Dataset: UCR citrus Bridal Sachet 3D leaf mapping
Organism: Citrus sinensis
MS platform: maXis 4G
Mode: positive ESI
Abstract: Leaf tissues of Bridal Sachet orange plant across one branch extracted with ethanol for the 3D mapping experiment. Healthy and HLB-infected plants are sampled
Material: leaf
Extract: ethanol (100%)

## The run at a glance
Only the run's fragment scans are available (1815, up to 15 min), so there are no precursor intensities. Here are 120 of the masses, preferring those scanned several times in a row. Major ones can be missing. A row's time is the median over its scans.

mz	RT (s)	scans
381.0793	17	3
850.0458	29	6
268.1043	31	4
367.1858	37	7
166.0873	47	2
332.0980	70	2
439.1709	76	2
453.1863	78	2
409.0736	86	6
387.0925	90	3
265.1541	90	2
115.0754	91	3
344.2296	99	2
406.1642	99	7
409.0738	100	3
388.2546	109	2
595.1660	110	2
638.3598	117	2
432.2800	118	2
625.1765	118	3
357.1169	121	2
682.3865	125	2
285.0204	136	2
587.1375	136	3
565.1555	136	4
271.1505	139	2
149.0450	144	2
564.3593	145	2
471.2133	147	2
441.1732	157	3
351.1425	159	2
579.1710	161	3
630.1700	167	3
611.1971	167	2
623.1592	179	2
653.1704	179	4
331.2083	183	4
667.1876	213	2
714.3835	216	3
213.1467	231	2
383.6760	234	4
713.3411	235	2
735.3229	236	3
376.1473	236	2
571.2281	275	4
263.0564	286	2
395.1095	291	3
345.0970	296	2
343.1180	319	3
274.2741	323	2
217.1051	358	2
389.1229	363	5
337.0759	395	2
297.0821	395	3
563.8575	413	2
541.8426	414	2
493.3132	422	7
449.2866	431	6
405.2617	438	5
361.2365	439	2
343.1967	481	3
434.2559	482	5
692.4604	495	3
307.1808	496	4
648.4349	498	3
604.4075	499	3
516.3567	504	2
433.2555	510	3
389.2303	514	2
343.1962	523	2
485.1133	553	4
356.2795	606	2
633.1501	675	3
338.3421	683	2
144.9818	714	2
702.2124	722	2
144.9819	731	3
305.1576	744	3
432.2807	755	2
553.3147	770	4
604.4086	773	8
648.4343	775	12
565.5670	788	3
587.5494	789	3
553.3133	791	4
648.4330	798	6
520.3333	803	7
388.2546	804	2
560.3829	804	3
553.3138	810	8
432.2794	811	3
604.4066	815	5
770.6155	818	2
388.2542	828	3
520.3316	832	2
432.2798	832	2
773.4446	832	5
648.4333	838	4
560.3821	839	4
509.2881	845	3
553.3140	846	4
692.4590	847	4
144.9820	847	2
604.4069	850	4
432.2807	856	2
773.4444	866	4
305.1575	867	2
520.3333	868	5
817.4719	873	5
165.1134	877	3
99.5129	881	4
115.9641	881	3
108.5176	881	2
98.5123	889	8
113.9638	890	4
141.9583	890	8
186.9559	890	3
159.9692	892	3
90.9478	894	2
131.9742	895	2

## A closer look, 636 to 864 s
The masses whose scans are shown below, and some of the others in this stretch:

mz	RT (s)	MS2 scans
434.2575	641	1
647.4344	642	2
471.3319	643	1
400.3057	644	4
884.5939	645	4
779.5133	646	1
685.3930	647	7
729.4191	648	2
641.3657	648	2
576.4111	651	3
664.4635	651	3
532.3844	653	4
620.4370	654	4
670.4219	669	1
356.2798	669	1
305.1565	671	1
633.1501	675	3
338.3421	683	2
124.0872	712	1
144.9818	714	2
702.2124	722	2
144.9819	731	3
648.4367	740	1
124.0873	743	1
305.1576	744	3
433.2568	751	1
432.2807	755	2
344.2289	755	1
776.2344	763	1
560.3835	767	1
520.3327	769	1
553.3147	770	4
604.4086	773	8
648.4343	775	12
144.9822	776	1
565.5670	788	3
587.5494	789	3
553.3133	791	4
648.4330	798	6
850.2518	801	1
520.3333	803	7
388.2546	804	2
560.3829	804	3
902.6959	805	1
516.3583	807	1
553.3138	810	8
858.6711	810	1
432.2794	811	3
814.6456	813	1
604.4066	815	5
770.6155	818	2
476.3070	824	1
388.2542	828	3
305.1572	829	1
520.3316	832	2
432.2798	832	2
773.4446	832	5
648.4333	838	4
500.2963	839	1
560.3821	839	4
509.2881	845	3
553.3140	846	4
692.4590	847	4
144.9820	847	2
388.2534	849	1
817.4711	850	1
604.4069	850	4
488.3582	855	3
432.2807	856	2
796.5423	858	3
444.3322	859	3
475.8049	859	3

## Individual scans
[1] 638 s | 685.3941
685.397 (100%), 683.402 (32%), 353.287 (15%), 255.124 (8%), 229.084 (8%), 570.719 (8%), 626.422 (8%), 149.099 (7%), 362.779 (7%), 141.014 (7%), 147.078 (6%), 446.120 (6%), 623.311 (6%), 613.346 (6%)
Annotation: Ion formula C34H62KO11+; adduct and structure open. This ion alone may not settle the call.

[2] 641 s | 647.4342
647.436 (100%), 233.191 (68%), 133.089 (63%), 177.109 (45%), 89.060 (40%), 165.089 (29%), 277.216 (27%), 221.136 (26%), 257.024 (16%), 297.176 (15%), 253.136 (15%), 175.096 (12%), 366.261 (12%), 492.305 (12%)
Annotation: Best ion formula, uncertain: C34H63O11+.

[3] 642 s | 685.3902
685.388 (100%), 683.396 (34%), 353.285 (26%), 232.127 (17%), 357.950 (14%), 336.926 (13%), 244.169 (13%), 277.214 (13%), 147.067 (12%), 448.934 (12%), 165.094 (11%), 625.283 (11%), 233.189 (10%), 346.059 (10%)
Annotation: Best ion formula, uncertain: C34H62KO11+. This ion alone may not settle the call.

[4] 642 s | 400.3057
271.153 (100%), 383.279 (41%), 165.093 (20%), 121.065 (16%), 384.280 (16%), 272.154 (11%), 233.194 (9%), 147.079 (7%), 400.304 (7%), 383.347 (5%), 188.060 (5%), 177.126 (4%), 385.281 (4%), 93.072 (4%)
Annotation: Tentatively Triton X-45(n=4), CC(C)(C)CC(C)(C)c1ccc(OCCOCCOCCOCCO)cc1 (C22H38O5, [M+NH4]+). Confidence 0.65. Class: Benzene and substituted derivatives.
Possible structures for C22H38O5 [M+NH4]+ (probability):
- Triton X-45(n=4), CC(C)(C)CC(C)(C)c1ccc(OCCOCCOCCOCCO)cc1 (0.65)
- CCCCCC(C)(C)c1ccc(OCCOCCOCCOCCO)cc1 (0.03)
- something else (0.32)
Peak assignments:
- 400.304 = precursor
- 383.279 = C22H39O5+ (loss of NH3)
- 271.153 = C14H23O5+
- 147.079 = C10H11O+
- 121.065 = C8H9O+

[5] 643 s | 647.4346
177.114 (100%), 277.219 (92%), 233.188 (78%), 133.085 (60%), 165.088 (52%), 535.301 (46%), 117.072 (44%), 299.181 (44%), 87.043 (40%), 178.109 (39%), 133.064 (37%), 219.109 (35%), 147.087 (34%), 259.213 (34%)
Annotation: Best ion formula, uncertain: C34H63O11+. A better scan would help confirm this.

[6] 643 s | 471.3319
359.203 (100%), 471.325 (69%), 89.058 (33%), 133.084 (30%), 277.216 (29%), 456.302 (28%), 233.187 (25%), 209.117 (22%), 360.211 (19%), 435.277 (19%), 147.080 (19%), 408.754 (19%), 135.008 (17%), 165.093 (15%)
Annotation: Best ion formula, uncertain: C26H47O7+. Confidence 0.57.
Possible structures for C26H46O7 [M+H]+ (probability):
- CCCCCCCCc1ccc(OCCOCCOCCOCCOCCOCCO)cc1 (0.19)
- CC(C)(C)CC(C)(C)c1ccc(OCCOCCOCCOCCOCCOCCO)cc1 (0.06)
- CCCCCCCCOCCOCCOCCOCCOCCOCCOc1ccccc1 (0.05)
- CC(C)CCCCCc1ccccc1OCCOCCOCCOCCOCCOCCO (0.05)
- something else (0.65)
Peak assignments:
- 471.325 = precursor
- 359.203 = C18H31O7+
- 277.216 = C18H29O2+
- 209.117 = C12H17O3+
- 147.080 = C10H11O+

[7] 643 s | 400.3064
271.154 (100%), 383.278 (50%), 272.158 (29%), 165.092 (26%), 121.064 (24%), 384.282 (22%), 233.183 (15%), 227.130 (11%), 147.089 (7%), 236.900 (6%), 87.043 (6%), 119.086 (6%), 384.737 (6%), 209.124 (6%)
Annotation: Tentatively Triton X-45(n=4), CC(C)(C)CC(C)(C)c1ccc(OCCOCCOCCOCCO)cc1 (C22H38O5, [M+NH4]+). Confidence 0.52. Class: Benzene and substituted derivatives. A better scan would help confirm this.
Possible structures for C22H38O5 [M+NH4]+ (probability):
- Triton X-45(n=4), CC(C)(C)CC(C)(C)c1ccc(OCCOCCOCCOCCO)cc1 (0.52)
- something else (0.48)
Peak assignments:
- 383.278 = C22H39O5+ (loss of NH3)
- 271.154 = C14H23O5+
- 121.064 = C8H9O+
- 119.086 = C9H11+
- 87.043 = C4H7O2+

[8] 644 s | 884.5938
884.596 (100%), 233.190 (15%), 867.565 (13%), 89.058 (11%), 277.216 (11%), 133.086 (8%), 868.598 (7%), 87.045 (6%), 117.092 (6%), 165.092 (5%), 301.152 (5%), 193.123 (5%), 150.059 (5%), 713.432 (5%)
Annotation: Losses from the precursor: NH3 to 867.565. Low-mass fragments fit 87.045 C4H7O2+. No formula scored well. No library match.

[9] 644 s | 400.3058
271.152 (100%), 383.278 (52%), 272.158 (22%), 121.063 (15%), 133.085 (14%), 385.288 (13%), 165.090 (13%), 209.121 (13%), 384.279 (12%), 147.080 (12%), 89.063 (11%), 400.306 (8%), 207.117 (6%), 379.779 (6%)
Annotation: Tentatively Triton X-45(n=4), CC(C)(C)CC(C)(C)c1ccc(OCCOCCOCCOCCO)cc1 (C22H38O5, [M+NH4]+). Confidence 0.67. Class: Benzene and substituted derivatives.
Possible structures for C22H38O5 [M+NH4]+ (probability):
- Triton X-45(n=4), CC(C)(C)CC(C)(C)c1ccc(OCCOCCOCCOCCO)cc1 (0.67)
- something else (0.33)
Peak assignments:
- 400.306 = precursor
- 383.278 = C22H39O5+ (loss of NH3)
- 271.152 = C14H23O5+
- 207.117 = C16H15+
- 165.090 = C10H13O2+
- 147.080 = C10H11O+
- 121.063 = C8H9O+

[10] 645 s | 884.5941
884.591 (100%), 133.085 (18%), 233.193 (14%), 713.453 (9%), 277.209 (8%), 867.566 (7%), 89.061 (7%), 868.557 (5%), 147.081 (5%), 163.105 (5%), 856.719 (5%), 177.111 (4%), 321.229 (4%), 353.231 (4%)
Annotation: Losses from the precursor: NH3 to 867.566. Low-mass fragments fit 89.061 C4H9O2+. No formula scored well. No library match.

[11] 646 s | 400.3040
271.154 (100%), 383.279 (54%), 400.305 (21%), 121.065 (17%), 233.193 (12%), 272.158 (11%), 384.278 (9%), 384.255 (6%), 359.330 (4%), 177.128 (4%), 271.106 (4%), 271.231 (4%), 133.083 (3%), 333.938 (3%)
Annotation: Tentatively Triton X-45(n=4), CC(C)(C)CC(C)(C)c1ccc(OCCOCCOCCOCCO)cc1 (C22H38O5, [M+NH4]+). Confidence 0.65. Class: Benzene and substituted derivatives. A better scan would help confirm this.
Possible structures for C22H38O5 [M+NH4]+ (probability):
- Triton X-45(n=4), CC(C)(C)CC(C)(C)c1ccc(OCCOCCOCCOCCO)cc1 (0.65)
- something else (0.35)
Peak assignments:
- 400.305 = precursor
- 383.279 = C22H39O5+ (loss of NH3)
- 271.154 = C14H23O5+
- 177.128 = C12H17O+
- 121.065 = C8H9O+

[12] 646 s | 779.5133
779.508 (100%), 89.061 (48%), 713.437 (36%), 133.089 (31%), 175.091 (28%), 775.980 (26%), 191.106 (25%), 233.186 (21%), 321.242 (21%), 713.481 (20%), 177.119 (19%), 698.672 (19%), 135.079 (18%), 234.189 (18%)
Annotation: Best ion formula, uncertain: C40H75O14+. This ion alone may not settle the call. Much of the strong signal is not assigned to this ion.

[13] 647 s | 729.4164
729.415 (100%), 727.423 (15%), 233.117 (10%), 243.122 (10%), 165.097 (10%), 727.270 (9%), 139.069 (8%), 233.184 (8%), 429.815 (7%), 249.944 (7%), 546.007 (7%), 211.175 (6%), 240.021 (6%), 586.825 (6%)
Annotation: Ion formula C36H66KO12+; adduct and structure open. This ion alone may not settle the call.

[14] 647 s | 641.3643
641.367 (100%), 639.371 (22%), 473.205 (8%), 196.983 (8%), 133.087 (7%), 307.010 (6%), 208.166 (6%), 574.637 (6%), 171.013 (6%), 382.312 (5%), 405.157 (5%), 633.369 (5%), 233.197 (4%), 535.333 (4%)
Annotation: Ion formula C32H58KO10+; adduct and structure open. This ion alone may not settle the call.

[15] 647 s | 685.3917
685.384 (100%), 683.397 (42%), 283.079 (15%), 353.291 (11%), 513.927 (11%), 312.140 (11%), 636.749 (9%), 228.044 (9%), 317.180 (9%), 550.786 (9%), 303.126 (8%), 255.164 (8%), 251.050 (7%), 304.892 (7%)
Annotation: Best ion formula, uncertain: C34H62KO11+. This ion alone may not settle the call.

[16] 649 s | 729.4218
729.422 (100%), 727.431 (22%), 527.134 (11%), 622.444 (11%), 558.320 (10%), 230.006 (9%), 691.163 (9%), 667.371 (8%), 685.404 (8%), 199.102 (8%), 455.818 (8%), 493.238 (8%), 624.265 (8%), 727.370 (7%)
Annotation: Best ion formula, uncertain: C36H66KO12+. This ion alone may not settle the call.

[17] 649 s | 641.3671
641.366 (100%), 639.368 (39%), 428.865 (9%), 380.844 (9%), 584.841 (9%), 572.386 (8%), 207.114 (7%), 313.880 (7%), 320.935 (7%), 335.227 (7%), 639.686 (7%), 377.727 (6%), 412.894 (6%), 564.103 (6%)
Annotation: Ion formula C32H58KO10+; adduct and structure open. This ion alone may not settle the call.

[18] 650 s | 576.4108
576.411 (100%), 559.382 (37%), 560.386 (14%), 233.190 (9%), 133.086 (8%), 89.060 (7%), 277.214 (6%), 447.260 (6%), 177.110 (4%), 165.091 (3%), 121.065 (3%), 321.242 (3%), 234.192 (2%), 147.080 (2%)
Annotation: Likely Anapoe-X-114, CC(C)(C)CC(C)(C)c1ccc(OCCOCCOCCOCCOCCOCCOCCOCCO)cc1 (C30H54O9, [M+NH4]+). Confidence 0.75. Class: Benzene and substituted derivatives.
Possible structures for C30H54O9 [M+NH4]+ (probability):
- Anapoe-X-114, CC(C)(C)CC(C)(C)c1ccc(OCCOCCOCCOCCOCCOCCOCCOCCO)cc1 (0.75)
- CCCCCCCCc1ccc(OCCOCCOCCOCCOCCOCCOCCOCCO)cc1 (0.04)
- something else (0.21)
Peak assignments:
- 576.411 = precursor
- 559.382 = C30H55O9+ (loss of NH3)
- 447.260 = C22H39O9+ from *c1ccc(OCCOCCOCCOCCOCCOCCOCCOCCO)cc1
- 277.214 = C18H29O2+ from *CCOCCOc1ccc(C(C)(C)CC(C)(C)C)cc1
- 177.110 = C8H17O4+ from *CCOCCOCCOCCO
- 165.091 = C10H13O2+
- 147.080 = C10H11O+
- 121.065 = C8H9O+
- 89.060 = C4H9O2+ from *CCOCCO

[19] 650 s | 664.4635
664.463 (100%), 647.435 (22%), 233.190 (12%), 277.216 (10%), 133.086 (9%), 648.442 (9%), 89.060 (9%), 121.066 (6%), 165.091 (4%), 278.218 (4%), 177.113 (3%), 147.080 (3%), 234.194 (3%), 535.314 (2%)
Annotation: Tentatively Oxtoxynol-10, CC(C)(C)CC(C)(C)c1ccc(OCCOCCOCCOCCOCCOCCOCCOCCOCCOCCO)cc1 (C34H62O11, [M+NH4]+). Confidence 0.59. Class: Benzene and substituted derivatives.
Possible structures for C34H62O11 [M+NH4]+ (probability):
- Oxtoxynol-10, CC(C)(C)CC(C)(C)c1ccc(OCCOCCOCCOCCOCCOCCOCCOCCOCCOCCO)cc1 (0.59)
- CCCCCCCCc1ccc(OCCOCCOCCOCCOCCOCCOCCOCCOCCOCCO)cc1 (0.10)
- CCCCCC(C)(C)c1ccc(OCCOCCOCCOCCOCCOCCOCCOCCOCCOCCO)cc1 (0.04)
- something else (0.27)
Peak assignments:
- 664.463 = precursor
- 647.435 = C34H63O11+ (loss of NH3)
- 535.314 = C26H47O11+
- 277.216 = C18H29O2+
- 177.113 = C8H17O4+
- 165.091 = C10H13O2+
- 147.080 = C10H11O+
- 121.066 = C8H9O+
- 89.060 = C4H9O2+

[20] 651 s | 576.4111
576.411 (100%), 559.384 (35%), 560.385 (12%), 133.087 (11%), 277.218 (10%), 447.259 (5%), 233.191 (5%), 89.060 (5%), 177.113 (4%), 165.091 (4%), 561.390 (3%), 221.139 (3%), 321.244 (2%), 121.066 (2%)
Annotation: Likely Anapoe-X-114, CC(C)(C)CC(C)(C)c1ccc(OCCOCCOCCOCCOCCOCCOCCOCCO)cc1 (C30H54O9, [M+NH4]+). Confidence 0.75. Class: Benzene and substituted derivatives.
Possible structures for C30H54O9 [M+NH4]+ (probability):
- Anapoe-X-114, CC(C)(C)CC(C)(C)c1ccc(OCCOCCOCCOCCOCCOCCOCCOCCO)cc1 (0.75)
- CCCCCCCCc1ccc(OCCOCCOCCOCCOCCOCCOCCOCCO)cc1 (0.04)
- something else (0.21)
Peak assignments:
- 576.411 = precursor
- 559.384 = C30H55O9+ (loss of NH3)
- 447.259 = C22H39O9+ from *c1ccc(OCCOCCOCCOCCOCCOCCOCCOCCO)cc1
- 221.139 = C10H21O5+ from *CCOCCOCCOCCOCCO
- 177.113 = C8H17O4+ from *CCOCCOCCOCCO
- 165.091 = C10H13O2+
- 89.060 = C4H9O2+ from *CCOCCO

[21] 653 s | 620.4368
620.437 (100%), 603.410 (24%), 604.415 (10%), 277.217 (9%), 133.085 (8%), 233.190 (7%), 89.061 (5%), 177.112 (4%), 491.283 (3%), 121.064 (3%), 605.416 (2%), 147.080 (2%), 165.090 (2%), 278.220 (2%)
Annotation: Tentatively Igepal CA, CC(C)(C)CC(C)(C)c1ccc(OCCOCCOCCOCCOCCOCCOCCOCCOCCO)cc1 (C32H58O10, [M+NH4]+). Confidence 0.59. Class: Benzene and substituted derivatives.
Possible structures for C32H58O10 [M+NH4]+ (probability):
- Igepal CA, CC(C)(C)CC(C)(C)c1ccc(OCCOCCOCCOCCOCCOCCOCCOCCOCCO)cc1 (0.59)
- CCCCCCCCc1ccc(OCCOCCOCCOCCOCCOCCOCCOCCOCCO)cc1 (0.13)
- something else (0.28)
Peak assignments:
- 620.437 = precursor
- 603.410 = C32H59O10+ (loss of NH3)
- 491.283 = C24H43O10+
- 277.217 = C18H29O2+
- 177.112 = C8H17O4+
- 165.090 = C10H13O2+
- 147.080 = C10H11O+
- 121.064 = C8H9O+
- 89.061 = C4H9O2+

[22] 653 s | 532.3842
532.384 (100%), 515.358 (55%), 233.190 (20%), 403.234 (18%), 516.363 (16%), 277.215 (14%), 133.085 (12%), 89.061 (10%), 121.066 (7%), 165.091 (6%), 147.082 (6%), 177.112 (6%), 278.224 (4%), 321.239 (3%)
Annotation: Likely CC(C)(C)CC(C)(C)c1ccc(OCCOCCOCCOCCOCCOCCOCCO)cc1 (C28H50O8, [M+NH4]+). Confidence 0.75. Class: Benzene and substituted derivatives.
Possible structures for C28H50O8 [M+NH4]+ (probability):
- CC(C)(C)CC(C)(C)c1ccc(OCCOCCOCCOCCOCCOCCOCCO)cc1 (0.75)
- CCCCCC(C)(C)c1ccc(OCCOCCOCCOCCOCCOCCOCCO)cc1 (0.04)
- something else (0.21)
Peak assignments:
- 532.384 = precursor
- 515.358 = C28H51O8+ (loss of NH3)
- 403.234 = C20H35O8+ from *c1ccc(OCCOCCOCCOCCOCCOCCOCCO)cc1
- 277.215 = C18H29O2+ from *CCOCCOc1ccc(C(C)(C)CC(C)(C)C)cc1
- 165.091 = C10H13O2+

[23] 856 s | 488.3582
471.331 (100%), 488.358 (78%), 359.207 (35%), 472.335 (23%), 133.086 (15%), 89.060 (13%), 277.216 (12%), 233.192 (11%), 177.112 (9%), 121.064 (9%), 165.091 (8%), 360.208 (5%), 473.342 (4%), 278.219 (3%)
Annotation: Likely CC(C)(C)CC(C)(C)c1ccc(OCCOCCOCCOCCOCCOCCO)cc1 (C26H46O7, [M+NH4]+). Confidence 0.76. Class: Benzene and substituted derivatives.
Possible structures for C26H46O7 [M+NH4]+ (probability):
- CC(C)(C)CC(C)(C)c1ccc(OCCOCCOCCOCCOCCOCCO)cc1 (0.76)
- something else (0.24)
Peak assignments:
- 488.358 = precursor
- 471.331 = C26H47O7+ (loss of NH3)
- 359.207 = C18H31O7+ from *c1ccc(OCCOCCOCCOCCOCCOCCO)cc1
- 165.091 = C10H13O2+
- 121.064 = C8H9O+

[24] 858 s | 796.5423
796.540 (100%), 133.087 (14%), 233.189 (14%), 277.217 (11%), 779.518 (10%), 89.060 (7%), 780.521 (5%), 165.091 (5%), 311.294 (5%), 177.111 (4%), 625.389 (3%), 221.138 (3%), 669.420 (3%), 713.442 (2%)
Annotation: Best ion formula, uncertain: C40H78NO14+. Confidence 0.74.
Peak assignments:
- 796.540 = precursor
- 779.518 = C40H75O14+ (loss of NH3)
- 311.294 = C20H39O2+
- 277.217 = C18H29O2+
- 221.138 = C10H21O5+
- 177.111 = C8H17O4+
- 165.091 = C10H13O2+
- 89.060 = C4H9O2+

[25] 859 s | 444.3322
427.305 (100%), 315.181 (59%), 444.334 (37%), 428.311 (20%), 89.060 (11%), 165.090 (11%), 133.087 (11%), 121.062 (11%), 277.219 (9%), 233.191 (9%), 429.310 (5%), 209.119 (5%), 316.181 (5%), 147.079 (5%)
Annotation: Likely CC(C)(C)CC(C)(C)c1ccc(OCCOCCOCCOCCOCCO)cc1 (C24H42O6, [M+NH4]+). Confidence 0.75. Class: Benzene and substituted derivatives.
Possible structures for C24H42O6 [M+NH4]+ (probability):
- CC(C)(C)CC(C)(C)c1ccc(OCCOCCOCCOCCOCCO)cc1 (0.75)
- CCCCCC(C)(C)c1ccc(OCCOCCOCCOCCOCCO)cc1 (0.05)
- something else (0.20)
Peak assignments:
- 444.334 = precursor
- 427.305 = C24H43O6+ (loss of NH3)
- 315.181 = C16H27O6+ from *c1ccc(OCCOCCOCCOCCOCCO)cc1
- 165.090 = C10H13O2+
- 147.079 = C10H11O+

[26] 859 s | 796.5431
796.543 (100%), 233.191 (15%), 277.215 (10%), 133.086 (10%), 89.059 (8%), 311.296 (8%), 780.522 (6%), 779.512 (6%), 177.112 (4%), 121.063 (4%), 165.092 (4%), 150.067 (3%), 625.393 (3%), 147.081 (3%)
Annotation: [M+NH4]+ of C40H74O14; a weak lead is Triton X-100.13, CC(C)(C)CC(C)(C)c1ccc(OCCOCCOCCOCCOCCOCCOCCOCCOCCOCCOCCOCCOCCO)cc1 or something close to it. Confidence 0.52.
Possible structures for C40H74O14 [M+NH4]+ (probability):
- Triton X-100.13, CC(C)(C)CC(C)(C)c1ccc(OCCOCCOCCOCCOCCOCCOCCOCCOCCOCCOCCOCCOCCO)cc1 (0.49)
- CCCCCCCCc1ccc(OCCOCCOCCOCCOCCOCCOCCOCCOCCOCCOCCOCCOCCO)cc1 (0.11)
- something else (0.40)
Peak assignments:
- 796.543 = precursor
- 779.512 = C40H75O14+ (loss of NH3)
- 277.215 = C18H29O2+
- 177.112 = C8H17O4+
- 165.092 = C10H13O2+
- 147.081 = C10H11O+
- 121.063 = C8H9O+
- 89.059 = C4H9O2+

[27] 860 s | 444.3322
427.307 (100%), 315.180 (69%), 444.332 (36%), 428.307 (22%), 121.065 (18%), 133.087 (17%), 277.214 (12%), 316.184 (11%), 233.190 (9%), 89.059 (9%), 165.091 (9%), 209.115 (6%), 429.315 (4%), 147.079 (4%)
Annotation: Likely CC(C)(C)CC(C)(C)c1ccc(OCCOCCOCCOCCOCCO)cc1 (C24H42O6, [M+NH4]+). Confidence 0.75. Class: Benzene and substituted derivatives.
Possible structures for C24H42O6 [M+NH4]+ (probability):
- CC(C)(C)CC(C)(C)c1ccc(OCCOCCOCCOCCOCCO)cc1 (0.75)
- CCCCCC(C)(C)c1ccc(OCCOCCOCCOCCOCCO)cc1 (0.05)
- something else (0.20)
Peak assignments:
- 444.332 = precursor
- 427.307 = C24H43O6+ (loss of NH3)
- 315.180 = C16H27O6+ from *c1ccc(OCCOCCOCCOCCOCCO)cc1
- 209.115 = C12H17O3+
- 165.091 = C10H13O2+
- 121.065 = C8H9O+

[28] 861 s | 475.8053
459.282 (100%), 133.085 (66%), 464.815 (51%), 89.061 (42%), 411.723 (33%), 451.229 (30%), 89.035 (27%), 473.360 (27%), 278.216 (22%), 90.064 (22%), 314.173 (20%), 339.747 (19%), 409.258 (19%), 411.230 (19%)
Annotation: Low-mass fragments fit 89.061 C4H9O2+. No formula scored well. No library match.

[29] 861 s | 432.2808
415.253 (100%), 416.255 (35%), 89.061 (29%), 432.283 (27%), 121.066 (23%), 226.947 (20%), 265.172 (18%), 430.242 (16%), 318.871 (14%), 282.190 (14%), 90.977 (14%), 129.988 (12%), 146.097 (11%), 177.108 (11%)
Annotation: Best ion formula, uncertain: C18H42NO10+. This spectrum alone may not be enough to confirm it.

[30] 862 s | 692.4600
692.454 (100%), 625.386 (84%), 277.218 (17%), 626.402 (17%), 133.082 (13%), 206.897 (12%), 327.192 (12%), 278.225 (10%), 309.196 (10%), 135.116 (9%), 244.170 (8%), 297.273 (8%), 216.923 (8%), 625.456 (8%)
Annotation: Best ion formula, uncertain: C35H66NO12+. This spectrum alone may not be enough to confirm it.

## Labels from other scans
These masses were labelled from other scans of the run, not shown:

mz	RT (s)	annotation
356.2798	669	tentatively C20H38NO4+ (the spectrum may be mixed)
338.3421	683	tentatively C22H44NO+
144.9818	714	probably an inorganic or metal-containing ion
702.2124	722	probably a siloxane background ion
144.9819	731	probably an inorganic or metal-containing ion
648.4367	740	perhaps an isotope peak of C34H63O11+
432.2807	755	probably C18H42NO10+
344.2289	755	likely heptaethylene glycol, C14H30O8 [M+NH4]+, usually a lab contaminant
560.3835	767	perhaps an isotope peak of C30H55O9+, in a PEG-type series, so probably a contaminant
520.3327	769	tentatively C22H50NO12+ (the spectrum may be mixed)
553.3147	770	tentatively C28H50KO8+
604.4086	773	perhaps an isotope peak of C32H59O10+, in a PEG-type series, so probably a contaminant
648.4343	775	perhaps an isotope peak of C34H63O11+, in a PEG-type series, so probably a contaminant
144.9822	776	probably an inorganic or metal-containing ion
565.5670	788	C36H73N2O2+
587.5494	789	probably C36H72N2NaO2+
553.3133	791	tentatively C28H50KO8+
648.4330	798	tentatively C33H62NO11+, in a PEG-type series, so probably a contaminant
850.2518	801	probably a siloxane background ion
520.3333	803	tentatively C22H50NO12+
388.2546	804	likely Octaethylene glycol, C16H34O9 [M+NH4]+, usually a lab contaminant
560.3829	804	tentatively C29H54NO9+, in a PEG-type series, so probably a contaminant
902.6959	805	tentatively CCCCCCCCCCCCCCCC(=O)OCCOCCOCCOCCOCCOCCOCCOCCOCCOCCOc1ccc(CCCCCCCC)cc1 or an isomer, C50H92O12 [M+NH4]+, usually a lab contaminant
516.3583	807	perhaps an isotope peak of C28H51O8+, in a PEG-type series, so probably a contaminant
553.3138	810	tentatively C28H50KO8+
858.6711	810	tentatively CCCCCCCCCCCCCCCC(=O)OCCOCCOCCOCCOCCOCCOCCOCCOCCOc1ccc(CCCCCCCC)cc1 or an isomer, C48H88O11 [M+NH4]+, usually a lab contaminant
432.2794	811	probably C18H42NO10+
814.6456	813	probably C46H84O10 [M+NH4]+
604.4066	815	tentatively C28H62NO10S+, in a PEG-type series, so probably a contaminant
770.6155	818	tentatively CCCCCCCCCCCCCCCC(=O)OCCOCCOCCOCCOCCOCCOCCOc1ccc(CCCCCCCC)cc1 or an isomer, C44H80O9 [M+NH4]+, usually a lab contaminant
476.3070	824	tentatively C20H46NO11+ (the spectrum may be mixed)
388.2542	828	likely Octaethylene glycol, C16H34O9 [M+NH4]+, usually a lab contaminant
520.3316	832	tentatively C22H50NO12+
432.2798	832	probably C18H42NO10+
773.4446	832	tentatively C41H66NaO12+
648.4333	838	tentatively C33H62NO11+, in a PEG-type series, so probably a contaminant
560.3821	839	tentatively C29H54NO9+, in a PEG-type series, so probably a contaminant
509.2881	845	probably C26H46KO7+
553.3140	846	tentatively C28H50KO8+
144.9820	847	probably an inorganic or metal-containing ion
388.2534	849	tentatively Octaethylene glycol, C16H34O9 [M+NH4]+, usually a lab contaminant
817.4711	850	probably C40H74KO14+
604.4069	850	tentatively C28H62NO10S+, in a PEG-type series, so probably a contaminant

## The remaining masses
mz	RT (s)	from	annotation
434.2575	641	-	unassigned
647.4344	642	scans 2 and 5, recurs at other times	tentatively C34H63O11+ (perhaps background, or a peak's tail)
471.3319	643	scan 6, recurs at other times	tentatively C26H47O7+ (perhaps background, or a peak's tail)
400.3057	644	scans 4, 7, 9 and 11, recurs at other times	tentatively Triton X-45(n=4), C22H38O5 [M+NH4]+, usually a lab contaminant (perhaps background, or a peak's tail)
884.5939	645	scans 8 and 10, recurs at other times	unassigned (perhaps background, or a peak's tail)
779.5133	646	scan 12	tentatively C40H75O14+ (the spectrum may be mixed)
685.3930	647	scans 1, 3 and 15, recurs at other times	probably C34H62KO11+ (perhaps background, or a peak's tail)
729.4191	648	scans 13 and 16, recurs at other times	probably C36H66KO12+ (perhaps background, or a peak's tail)
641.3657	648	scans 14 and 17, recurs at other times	probably C32H58KO10+ (perhaps background, or a peak's tail)
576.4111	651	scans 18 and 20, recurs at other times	likely Anapoe-X-114, C30H54O9 [M+NH4]+, usually a lab contaminant (perhaps background, or a peak's tail)
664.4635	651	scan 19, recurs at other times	tentatively Oxtoxynol-10, C34H62O11 [M+NH4]+, usually a lab contaminant (perhaps background, or a peak's tail)
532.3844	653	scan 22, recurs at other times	likely CC(C)(C)CC(C)(C)c1ccc(OCCOCCOCCOCCOCCOCCOCCO)cc1, C28H50O8 [M+NH4]+, usually a lab contaminant (perhaps background, or a peak's tail)
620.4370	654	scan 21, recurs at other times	tentatively Igepal CA, C32H58O10 [M+NH4]+, usually a lab contaminant (perhaps background, or a peak's tail)
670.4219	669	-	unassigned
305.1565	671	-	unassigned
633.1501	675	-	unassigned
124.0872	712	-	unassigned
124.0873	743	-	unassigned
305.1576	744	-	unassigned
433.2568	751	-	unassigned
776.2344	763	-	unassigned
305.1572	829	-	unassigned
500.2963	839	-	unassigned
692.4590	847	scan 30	tentatively C35H66NO12+, in a PEG-type series, so probably a contaminant
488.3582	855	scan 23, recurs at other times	likely CC(C)(C)CC(C)(C)c1ccc(OCCOCCOCCOCCOCCOCCO)cc1, C26H46O7 [M+NH4]+, usually a lab contaminant (perhaps background, or a peak's tail)
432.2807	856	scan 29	tentatively C18H42NO10+
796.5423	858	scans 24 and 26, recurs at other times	tentatively Triton X-100.13 or an isomer, C40H74O14 [M+NH4]+, usually a lab contaminant (perhaps background, or a peak's tail)
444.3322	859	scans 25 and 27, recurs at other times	likely CC(C)(C)CC(C)(C)c1ccc(OCCOCCOCCOCCOCCO)cc1, C24H42O6 [M+NH4]+, usually a lab contaminant (perhaps background, or a peak's tail)
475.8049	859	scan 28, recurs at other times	unassigned (perhaps background, or a peak's tail)